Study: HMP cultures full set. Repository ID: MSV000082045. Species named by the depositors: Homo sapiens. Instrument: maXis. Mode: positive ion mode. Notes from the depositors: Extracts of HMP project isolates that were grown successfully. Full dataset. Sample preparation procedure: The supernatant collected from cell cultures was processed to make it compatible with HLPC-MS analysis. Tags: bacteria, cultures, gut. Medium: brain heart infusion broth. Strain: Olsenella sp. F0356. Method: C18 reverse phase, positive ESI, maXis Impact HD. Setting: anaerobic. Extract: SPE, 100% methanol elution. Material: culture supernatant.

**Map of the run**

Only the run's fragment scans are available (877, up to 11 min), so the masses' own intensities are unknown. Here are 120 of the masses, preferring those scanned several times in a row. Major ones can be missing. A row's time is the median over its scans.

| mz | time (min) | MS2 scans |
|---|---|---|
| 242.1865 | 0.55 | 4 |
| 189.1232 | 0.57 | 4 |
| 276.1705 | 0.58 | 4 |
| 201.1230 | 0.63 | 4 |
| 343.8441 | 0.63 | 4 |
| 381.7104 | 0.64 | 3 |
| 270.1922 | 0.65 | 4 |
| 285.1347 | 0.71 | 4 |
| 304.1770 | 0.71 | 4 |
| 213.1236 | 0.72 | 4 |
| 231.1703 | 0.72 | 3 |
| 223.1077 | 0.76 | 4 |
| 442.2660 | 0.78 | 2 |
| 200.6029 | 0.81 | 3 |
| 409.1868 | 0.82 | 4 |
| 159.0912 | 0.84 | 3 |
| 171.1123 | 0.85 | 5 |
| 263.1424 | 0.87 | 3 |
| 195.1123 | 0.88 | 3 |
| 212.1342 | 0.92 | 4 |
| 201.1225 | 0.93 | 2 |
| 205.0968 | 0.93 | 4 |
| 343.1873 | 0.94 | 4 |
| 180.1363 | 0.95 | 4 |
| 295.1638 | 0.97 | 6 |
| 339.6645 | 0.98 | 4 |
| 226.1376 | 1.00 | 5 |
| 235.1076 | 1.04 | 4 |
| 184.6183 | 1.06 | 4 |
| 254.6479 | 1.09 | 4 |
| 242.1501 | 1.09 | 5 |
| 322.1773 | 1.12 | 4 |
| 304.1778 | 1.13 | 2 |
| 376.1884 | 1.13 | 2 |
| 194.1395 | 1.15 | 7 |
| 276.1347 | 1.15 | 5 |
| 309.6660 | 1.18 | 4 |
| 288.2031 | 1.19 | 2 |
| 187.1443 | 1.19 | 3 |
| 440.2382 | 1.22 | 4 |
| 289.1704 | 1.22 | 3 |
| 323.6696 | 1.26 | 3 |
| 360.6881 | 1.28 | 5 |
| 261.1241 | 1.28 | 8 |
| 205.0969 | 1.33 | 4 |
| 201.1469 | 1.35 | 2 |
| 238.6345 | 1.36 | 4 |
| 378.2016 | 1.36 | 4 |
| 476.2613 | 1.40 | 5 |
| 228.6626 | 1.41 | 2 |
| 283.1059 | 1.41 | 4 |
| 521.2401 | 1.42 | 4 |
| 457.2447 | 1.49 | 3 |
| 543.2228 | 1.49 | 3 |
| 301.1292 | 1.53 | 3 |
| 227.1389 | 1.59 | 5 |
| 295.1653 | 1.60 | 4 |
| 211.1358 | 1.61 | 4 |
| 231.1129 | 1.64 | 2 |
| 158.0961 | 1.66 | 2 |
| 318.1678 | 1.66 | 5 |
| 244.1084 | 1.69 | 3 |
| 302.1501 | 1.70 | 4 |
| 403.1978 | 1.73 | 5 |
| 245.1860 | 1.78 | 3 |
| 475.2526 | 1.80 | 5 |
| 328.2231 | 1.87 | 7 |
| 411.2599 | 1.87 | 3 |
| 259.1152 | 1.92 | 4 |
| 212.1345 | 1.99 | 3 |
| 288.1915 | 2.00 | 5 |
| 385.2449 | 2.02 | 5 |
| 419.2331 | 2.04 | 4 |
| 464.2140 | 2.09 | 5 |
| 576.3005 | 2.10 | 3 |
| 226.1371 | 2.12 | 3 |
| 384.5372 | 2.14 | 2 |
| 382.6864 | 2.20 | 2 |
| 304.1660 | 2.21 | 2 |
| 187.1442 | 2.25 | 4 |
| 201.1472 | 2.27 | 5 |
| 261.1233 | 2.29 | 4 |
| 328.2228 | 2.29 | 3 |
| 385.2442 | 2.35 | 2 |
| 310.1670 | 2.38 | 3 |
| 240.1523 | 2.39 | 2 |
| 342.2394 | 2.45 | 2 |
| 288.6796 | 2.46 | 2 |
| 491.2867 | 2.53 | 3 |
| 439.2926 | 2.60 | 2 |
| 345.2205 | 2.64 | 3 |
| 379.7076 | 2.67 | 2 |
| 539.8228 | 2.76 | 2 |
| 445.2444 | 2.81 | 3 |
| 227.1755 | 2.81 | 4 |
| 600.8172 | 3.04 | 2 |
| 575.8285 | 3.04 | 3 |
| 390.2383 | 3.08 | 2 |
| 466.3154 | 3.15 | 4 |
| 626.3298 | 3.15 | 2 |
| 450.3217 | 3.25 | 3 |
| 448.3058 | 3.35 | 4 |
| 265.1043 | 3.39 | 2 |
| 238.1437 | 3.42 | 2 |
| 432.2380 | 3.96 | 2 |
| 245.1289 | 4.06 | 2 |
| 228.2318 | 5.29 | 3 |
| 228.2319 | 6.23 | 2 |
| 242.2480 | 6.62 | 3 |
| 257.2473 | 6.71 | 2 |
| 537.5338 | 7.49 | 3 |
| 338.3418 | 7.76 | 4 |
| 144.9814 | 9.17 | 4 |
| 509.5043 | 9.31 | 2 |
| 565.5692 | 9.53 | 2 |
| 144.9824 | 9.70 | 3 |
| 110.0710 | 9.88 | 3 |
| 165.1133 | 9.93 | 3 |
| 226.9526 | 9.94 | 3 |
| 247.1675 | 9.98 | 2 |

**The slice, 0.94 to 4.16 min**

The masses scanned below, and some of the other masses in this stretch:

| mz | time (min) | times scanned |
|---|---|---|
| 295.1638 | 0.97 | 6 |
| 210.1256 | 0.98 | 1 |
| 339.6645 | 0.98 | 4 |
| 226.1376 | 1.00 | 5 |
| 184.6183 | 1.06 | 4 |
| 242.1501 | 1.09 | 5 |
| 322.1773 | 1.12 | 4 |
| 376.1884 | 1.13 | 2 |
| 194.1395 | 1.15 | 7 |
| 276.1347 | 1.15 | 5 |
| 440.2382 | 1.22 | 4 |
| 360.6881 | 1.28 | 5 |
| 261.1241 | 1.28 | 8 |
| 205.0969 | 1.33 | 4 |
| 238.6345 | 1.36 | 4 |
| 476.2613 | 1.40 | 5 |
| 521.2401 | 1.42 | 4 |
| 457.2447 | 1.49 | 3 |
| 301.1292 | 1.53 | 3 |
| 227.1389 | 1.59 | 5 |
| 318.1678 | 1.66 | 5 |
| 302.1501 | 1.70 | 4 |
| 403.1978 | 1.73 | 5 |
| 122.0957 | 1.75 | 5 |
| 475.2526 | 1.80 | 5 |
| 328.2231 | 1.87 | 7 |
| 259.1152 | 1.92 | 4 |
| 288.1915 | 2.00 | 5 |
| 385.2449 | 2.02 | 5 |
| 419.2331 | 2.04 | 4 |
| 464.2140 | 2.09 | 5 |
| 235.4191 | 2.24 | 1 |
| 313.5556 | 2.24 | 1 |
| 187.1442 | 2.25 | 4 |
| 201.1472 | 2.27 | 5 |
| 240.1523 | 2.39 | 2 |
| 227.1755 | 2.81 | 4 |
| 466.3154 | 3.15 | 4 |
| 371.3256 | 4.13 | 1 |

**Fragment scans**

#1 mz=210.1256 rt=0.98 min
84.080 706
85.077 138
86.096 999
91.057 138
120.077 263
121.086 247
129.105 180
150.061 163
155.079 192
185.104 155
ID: Small ions: 86.096 C5H12N+, 85.077 C4H9N2+, 84.080 C5H10N+. Ranked ion formulas (unconfirmed): C8H21NO3P+, score 0.24.

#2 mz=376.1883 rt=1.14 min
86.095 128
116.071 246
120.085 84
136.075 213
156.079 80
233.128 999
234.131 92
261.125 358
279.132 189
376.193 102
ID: Peaks explained: 233.128 C13H17N2O2+, 136.075 C8H10NO+, 116.071 C5H10NO2+. Tentatively Pro-Tyr-Pro, O=C(NC(Cc1ccc(O)cc1)C(=O)N1CCCC1C(=O)O)C1CCCN1 or a related isomer (C19H25N3O5, [M+H]+). Confidence 0.56.

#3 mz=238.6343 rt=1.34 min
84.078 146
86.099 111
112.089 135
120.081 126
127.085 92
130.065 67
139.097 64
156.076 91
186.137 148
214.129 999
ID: Unassigned.

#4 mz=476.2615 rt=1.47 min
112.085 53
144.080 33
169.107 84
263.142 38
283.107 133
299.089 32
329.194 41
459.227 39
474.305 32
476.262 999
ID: Small ions: 144.080 C10H10N+.

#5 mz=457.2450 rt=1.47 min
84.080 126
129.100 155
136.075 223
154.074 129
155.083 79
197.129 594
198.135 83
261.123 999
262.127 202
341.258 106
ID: Fragments: 261.123 C14H17N2O3+, 197.129 C10H17N2O2+. Tentatively Mabetailiamide, CC(C)C1NC(=O)C2CCCN2C(=O)C(Cc2ccc(O)cc2)NC(=O)C2CCCN2C1=O or a related isomer (C24H32N4O5, [M+H]+). Confidence 0.56. Class: Carboxylic acids and derivatives.

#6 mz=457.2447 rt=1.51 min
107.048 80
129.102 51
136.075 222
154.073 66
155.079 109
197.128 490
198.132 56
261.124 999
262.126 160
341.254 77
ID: Fragments: 261.124 C14H17N2O3+, 197.128 C10H17N2O2+, 136.075 C8H10NO+. Tentatively Mabetailiamide, CC(C)C1NC(=O)C2CCCN2C(=O)C(Cc2ccc(O)cc2)NC(=O)C2CCCN2C1=O or a related isomer (C24H32N4O5, [M+H]+). Confidence 0.58. Class: Carboxylic acids and derivatives.

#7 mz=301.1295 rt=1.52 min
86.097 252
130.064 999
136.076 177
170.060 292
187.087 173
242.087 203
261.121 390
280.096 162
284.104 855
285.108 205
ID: Fragments: 284.104 C15H14N3O3+, 261.121 C14H17N2O3+, 130.064 C9H8N+. Ion C15H17N4O3+, likely [M+H]+ of C15H16N4O3; structure open. Confidence 0.81.

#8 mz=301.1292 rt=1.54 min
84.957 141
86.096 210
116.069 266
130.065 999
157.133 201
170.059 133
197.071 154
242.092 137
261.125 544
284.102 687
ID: Neutral losses: NH3 to 284.102. Assigned ions: 284.102 C15H14N3O3+, 242.092 C13H12N3O2+, 197.071 C12H9N2O+, 170.059 C11H8NO+, 130.065 C9H8N+, 86.096 C5H12N+. Tentative composition C15H17N4O3+. Confidence 0.61.

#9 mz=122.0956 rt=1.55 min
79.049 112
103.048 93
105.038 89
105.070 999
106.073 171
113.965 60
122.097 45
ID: Neutral losses: NH3 to 105.070. Ion formula C8H12N+; adduct and structure open. Confidence 0.93. Class: Benzene and substituted derivatives. This scan alone may not settle the call.

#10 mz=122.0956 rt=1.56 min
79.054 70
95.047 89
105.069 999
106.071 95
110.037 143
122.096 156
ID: Neutral losses: NH3 to 105.069. Tentative composition C8H12N+. This scan alone may not settle the call. Confidence 0.88.

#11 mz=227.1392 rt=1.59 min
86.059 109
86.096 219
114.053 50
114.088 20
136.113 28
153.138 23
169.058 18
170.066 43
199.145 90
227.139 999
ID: Neutral losses: C2H2O3 to 153.138. Ion C11H19N2O3+, likely [M+H]+ of C11H18N2O3; structure open. Confidence 0.92. Class: Carboxylic acids and derivatives. This scan alone may not settle the call.
Chance of each structure for C11H18N2O3 [M+H]+: CCC(C)C1NC(=O)C2CC(O)CN2C1=O: 0.07 | cyclo(L-Leu-L-4-Hyp), CC(C)CC1NC(=O)C2CC(O)CN2C1=O: 0.07 | CCC(C)C1NC(=O)C2C(O)CCN2C1=O: 0.05 | CC(C)CC1NC(=O)C2C(O)CCN2C1=O: 0.04 | not listed: 0.77

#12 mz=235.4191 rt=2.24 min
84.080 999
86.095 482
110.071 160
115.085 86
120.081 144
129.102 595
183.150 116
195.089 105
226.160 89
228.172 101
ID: Unknown.

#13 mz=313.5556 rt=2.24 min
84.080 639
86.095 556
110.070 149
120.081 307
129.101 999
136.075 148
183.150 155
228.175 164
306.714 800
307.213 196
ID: Small ions: 86.095 C5H12N+, 84.080 C5H10N+.

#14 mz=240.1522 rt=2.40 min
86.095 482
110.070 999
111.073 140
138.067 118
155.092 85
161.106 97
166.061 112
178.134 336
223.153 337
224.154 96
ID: Unassigned.

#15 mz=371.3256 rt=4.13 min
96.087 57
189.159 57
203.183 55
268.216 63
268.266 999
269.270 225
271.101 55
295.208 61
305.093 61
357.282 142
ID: Ion formula C21H43N2O3+; adduct and structure open. This scan alone may not settle the call.

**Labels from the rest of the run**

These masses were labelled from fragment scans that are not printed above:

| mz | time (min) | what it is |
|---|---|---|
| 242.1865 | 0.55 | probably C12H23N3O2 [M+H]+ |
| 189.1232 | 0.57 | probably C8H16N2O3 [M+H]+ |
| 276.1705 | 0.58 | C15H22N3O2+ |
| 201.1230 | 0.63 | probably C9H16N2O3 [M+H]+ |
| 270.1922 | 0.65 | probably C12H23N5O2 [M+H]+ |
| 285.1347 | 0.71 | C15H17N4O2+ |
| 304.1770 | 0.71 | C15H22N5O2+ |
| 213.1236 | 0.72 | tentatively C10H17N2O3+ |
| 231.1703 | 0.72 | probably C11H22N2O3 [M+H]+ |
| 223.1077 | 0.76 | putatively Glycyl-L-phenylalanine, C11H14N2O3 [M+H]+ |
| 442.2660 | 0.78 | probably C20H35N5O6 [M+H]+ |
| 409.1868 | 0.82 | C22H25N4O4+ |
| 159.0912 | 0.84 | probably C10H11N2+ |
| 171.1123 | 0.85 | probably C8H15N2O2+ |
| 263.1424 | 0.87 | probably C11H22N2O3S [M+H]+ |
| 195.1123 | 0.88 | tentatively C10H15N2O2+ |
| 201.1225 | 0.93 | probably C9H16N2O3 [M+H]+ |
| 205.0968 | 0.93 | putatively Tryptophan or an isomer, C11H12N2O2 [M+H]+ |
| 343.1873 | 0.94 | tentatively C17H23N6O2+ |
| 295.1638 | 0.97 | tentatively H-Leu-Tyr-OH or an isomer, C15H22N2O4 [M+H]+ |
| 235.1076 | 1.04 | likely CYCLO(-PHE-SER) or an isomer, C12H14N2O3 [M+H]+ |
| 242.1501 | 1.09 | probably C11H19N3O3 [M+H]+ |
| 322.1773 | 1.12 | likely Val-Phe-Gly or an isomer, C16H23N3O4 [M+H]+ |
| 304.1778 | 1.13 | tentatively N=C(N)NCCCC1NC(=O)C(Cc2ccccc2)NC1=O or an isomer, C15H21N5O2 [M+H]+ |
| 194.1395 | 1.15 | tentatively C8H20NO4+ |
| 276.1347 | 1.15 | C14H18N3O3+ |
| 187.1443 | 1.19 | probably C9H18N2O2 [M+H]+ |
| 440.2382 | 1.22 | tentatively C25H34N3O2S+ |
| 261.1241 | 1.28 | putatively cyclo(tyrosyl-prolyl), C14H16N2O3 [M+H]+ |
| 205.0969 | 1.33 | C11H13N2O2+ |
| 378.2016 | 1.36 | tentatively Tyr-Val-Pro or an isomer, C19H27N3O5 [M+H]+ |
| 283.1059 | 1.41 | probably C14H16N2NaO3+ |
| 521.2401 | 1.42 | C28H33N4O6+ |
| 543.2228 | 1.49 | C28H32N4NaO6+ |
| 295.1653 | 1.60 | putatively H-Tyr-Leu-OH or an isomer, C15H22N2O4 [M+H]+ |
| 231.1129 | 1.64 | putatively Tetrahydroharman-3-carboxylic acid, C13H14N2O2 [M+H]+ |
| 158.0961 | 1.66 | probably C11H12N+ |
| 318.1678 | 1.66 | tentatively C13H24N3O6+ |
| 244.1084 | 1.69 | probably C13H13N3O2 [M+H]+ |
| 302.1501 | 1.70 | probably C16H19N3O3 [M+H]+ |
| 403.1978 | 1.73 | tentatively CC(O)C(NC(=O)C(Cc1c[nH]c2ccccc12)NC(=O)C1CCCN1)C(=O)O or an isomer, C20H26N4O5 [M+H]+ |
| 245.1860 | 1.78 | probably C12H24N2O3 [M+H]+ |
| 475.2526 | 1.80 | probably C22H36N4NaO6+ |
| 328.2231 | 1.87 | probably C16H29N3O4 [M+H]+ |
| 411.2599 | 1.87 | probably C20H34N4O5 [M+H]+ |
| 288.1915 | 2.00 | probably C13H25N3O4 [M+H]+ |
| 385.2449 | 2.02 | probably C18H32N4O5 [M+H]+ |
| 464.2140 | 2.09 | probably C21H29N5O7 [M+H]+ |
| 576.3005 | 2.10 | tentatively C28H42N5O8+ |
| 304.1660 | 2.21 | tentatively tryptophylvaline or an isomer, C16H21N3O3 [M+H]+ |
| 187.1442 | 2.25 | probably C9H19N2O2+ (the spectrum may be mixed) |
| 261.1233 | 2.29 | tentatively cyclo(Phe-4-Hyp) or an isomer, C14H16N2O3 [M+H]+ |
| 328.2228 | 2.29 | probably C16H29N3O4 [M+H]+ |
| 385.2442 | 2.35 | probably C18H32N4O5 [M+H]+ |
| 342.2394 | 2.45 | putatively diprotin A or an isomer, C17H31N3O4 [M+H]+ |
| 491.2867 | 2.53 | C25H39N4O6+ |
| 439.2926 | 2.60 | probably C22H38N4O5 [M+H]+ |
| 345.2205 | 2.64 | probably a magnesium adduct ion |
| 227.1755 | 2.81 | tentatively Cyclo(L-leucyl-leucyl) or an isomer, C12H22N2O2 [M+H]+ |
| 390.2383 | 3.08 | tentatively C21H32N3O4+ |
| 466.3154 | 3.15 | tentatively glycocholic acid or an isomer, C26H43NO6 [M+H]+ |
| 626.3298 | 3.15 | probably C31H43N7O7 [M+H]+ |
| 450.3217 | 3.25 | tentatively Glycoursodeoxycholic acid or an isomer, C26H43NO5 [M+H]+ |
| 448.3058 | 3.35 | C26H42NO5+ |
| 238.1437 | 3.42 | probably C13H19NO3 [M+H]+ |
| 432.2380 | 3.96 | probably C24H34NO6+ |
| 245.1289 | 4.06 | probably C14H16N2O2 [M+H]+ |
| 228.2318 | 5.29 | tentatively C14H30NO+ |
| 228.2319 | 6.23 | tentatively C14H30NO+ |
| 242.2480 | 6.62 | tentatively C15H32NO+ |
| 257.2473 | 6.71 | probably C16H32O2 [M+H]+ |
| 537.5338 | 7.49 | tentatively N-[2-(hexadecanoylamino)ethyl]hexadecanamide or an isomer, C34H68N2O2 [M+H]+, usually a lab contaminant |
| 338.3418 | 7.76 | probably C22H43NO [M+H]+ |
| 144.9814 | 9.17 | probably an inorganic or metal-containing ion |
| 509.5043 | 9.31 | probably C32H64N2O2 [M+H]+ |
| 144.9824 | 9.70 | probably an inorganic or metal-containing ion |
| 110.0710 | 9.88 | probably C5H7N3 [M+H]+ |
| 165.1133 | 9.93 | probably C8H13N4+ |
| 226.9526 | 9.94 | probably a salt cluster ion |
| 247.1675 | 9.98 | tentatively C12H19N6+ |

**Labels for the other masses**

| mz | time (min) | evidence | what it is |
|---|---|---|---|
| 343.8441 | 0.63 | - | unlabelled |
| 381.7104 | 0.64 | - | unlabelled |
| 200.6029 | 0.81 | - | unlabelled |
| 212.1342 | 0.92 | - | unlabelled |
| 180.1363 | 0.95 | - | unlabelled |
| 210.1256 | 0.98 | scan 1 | unlabelled |
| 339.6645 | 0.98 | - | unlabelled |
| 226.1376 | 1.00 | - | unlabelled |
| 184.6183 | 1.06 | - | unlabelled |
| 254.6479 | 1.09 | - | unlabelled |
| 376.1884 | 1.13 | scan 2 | tentatively Pro-Tyr-Pro or an isomer, C19H25N3O5 [M+H]+ |
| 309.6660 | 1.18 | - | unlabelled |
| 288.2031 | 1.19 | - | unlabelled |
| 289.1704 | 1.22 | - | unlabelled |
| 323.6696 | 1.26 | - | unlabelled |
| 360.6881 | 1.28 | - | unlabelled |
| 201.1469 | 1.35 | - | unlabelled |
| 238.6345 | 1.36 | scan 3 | unlabelled |
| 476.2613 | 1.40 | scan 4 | unlabelled |
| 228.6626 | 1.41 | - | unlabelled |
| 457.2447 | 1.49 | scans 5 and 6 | tentatively Mabetailiamide or an isomer, C24H32N4O5 [M+H]+ |
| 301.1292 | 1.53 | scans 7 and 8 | probably C15H16N4O3 [M+H]+ |
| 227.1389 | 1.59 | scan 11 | probably C11H18N2O3 [M+H]+ |
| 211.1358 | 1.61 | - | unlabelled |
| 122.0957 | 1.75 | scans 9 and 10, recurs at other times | probably C8H12N+ (perhaps background, or a peak's tail) |
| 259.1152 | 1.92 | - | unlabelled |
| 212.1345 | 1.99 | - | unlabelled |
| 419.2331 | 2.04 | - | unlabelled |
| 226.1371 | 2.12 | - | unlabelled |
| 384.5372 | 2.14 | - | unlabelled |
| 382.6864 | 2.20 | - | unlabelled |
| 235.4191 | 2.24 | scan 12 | unlabelled |
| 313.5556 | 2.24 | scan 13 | unlabelled |
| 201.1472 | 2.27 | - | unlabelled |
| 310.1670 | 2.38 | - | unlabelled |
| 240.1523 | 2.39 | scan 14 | unlabelled |
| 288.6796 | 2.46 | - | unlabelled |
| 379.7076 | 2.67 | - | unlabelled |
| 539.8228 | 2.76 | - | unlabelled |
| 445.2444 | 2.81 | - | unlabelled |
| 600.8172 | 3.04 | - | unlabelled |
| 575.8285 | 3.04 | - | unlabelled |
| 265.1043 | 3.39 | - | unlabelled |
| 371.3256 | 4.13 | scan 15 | probably C21H43N2O3+ |
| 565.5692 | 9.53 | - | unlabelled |